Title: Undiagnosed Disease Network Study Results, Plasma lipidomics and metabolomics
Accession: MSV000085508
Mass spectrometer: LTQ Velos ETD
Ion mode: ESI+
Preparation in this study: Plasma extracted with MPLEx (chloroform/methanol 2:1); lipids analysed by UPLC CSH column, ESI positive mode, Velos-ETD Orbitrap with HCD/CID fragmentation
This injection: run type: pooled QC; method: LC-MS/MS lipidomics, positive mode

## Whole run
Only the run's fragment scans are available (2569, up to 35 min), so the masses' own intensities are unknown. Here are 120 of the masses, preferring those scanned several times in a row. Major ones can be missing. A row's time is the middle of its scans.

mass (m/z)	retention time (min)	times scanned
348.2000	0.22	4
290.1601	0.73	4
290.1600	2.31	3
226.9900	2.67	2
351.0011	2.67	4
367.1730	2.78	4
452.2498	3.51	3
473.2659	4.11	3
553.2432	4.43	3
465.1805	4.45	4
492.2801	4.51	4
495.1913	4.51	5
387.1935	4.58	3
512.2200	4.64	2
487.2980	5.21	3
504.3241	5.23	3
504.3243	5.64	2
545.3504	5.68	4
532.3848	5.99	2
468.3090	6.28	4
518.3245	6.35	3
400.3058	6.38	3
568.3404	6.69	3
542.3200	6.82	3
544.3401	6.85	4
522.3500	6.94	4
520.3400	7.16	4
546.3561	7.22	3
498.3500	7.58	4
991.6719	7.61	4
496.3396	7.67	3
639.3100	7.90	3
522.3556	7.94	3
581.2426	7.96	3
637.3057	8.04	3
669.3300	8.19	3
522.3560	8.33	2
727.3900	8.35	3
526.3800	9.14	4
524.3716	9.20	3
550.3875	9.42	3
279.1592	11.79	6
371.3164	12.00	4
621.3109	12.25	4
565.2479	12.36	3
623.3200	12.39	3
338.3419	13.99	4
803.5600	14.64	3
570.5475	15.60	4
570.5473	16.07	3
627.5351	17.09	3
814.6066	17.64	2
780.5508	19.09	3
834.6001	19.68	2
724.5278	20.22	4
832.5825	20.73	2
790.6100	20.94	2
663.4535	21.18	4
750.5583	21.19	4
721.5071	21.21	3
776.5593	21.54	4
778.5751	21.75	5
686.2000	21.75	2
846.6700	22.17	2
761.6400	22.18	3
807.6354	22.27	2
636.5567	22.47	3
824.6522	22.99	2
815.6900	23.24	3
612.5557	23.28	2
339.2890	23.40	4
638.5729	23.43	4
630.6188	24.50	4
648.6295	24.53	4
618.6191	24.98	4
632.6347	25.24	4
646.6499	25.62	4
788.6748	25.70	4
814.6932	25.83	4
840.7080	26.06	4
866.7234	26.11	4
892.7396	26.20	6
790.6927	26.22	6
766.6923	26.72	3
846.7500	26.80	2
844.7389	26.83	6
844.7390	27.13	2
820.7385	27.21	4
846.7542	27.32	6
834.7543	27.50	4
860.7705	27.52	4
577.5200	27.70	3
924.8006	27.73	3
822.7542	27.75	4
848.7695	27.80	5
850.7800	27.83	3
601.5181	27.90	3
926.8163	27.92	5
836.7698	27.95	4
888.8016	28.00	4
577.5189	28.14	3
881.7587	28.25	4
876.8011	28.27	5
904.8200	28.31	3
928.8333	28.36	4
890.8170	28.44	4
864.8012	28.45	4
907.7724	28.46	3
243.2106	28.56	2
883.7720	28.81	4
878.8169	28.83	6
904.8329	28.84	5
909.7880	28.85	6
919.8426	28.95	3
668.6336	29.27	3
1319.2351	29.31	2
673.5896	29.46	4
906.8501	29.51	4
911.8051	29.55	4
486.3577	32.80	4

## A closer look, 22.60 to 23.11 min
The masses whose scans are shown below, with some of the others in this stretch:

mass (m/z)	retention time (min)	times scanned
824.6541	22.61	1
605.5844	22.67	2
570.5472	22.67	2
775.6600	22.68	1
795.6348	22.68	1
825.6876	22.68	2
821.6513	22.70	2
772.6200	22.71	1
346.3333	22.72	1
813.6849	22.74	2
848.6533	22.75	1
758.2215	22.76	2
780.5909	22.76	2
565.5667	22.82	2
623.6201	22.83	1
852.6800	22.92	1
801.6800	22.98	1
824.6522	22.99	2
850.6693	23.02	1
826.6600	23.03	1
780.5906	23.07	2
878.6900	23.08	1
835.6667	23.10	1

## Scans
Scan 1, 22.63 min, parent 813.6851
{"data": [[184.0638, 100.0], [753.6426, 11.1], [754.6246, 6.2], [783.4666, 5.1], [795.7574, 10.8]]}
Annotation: Probably SM 42:2;O2, C47H93N2O6P, as [M+H]+. A better scan would help confirm this.
Annotated peaks: 184.0638 = C11H8N2O+•

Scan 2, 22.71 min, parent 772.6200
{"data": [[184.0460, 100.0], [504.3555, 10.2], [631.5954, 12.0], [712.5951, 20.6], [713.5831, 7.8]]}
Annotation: Tentative composition C44H87NO7P+. A better scan would help confirm this.

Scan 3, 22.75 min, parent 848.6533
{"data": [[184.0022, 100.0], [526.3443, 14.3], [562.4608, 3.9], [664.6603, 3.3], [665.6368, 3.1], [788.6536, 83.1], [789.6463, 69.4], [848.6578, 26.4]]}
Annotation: Composition C50H91NO7P+; not identified further. A better scan would help confirm this.

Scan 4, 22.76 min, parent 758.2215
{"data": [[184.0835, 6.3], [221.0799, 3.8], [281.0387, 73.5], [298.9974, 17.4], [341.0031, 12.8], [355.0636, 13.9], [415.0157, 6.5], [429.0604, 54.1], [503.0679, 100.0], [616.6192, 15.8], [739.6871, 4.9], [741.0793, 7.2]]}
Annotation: Reads as siloxane background ion. A better scan would help confirm this.

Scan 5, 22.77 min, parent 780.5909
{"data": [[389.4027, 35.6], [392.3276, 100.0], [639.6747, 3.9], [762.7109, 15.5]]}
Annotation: Tentative composition C45H83NO7P+.
Annotated peaks: 392.3276 = C21H47NO3P+

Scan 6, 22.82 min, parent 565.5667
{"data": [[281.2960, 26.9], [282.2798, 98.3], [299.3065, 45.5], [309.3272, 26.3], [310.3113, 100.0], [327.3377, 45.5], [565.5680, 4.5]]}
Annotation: [M+H]+ of C36H72N2O2; probably N-[2-(hexadecanoylamino)ethyl]octadecanamide, CCCCCCCCCCCCCCCCCC(=O)NCCNC(=O)CCCCCCCCCCCCCCC or a near isomer.
Annotated peaks: 281.2960 = C18H37N2+; 282.2798 = C18H36NO+; 299.3065 = C18H39N2O+; 309.3272 = C20H41N2+; 310.3113 = C20H40NO+; 327.3377 = C20H43N2O+; 565.5680 = C36H73N2O2+ (precursor)

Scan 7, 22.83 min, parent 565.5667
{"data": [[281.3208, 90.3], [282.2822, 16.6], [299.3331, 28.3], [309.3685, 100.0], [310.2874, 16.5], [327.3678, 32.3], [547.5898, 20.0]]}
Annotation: Composition C36H73N2O2+; not identified further. A better scan would help confirm this. Much of the strong signal is not assigned to this ion.

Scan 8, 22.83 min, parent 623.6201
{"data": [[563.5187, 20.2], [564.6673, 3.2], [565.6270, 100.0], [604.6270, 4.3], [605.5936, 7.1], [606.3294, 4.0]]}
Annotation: Reads as inorganic or metal-containing ion. A better scan would help confirm this.

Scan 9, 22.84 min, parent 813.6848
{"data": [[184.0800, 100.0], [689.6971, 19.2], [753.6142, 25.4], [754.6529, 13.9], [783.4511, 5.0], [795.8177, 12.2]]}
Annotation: Composition C47H94N2O6P+; not identified further. A better scan would help confirm this.

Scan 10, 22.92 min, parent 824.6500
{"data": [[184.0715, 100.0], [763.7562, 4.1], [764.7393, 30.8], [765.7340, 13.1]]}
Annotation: Tentative composition C48H91NO7P+.

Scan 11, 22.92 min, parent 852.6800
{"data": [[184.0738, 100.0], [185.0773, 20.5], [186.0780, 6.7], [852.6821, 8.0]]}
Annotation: ether phosphatidylcholine; PC O-42:4; C50H94NO7P; [M+H]+. Only the total of carbons and double bonds is known.
Annotated peaks: 184.0738 = C5H15NO4P+; 852.6821 = C50H95NO7P+ (precursor)

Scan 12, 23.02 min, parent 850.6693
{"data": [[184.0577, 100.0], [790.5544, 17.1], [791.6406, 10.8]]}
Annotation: Tentative composition C50H93NO7P+. A better scan would help confirm this.

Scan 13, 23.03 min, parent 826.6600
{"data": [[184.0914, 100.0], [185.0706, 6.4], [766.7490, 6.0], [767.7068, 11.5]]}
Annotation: Tentative composition C48H91NO7P+. What was isolated is the M+2 isotope of that ion.

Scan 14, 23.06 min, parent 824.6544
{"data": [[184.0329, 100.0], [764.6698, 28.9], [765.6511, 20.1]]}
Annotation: Tentative composition C48H91NO7P+. A better scan would help confirm this.

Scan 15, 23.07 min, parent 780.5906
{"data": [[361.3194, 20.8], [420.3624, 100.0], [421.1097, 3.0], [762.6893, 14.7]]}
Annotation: Tentatively the lipid PE 40:3 (C45H84NO8P, [M+H-H2O]+).

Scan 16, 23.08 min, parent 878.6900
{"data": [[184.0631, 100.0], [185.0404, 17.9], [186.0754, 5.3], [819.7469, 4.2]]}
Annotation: Tentative composition C52H95NO7P+. What was isolated is the M+2 isotope of that ion.

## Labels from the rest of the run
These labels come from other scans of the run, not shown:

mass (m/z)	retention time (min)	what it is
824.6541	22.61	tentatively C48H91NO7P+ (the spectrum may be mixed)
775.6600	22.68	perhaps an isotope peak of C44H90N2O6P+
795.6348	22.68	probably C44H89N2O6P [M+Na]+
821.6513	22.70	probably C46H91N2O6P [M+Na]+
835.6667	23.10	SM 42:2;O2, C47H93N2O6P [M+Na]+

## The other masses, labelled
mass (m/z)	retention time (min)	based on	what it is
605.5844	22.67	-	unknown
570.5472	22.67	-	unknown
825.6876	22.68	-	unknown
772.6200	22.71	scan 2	tentatively C44H87NO7P+
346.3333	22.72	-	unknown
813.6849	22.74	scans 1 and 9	likely SM 42:2;O2, C47H93N2O6P [M+H]+
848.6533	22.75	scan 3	probably C50H91NO7P+
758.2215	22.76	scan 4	probably a siloxane background ion
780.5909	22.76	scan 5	tentatively C45H83NO7P+
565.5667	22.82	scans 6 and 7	likely N-[2-(hexadecanoylamino)ethyl]octadecanamide or an isomer, C36H72N2O2 [M+H]+, usually a lab contaminant
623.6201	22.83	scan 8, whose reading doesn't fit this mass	unknown
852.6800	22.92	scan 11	PC O-42:4, C50H94NO7P [M+H]+
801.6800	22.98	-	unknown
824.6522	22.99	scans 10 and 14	tentatively C48H91NO7P+
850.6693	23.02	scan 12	tentatively C50H93NO7P+
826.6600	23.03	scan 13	perhaps an isotope peak of C48H91NO7P+
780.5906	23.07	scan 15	tentatively PE 40:3, C45H84NO8P [M+H-H2O]+
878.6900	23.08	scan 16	perhaps an isotope peak of C52H95NO7P+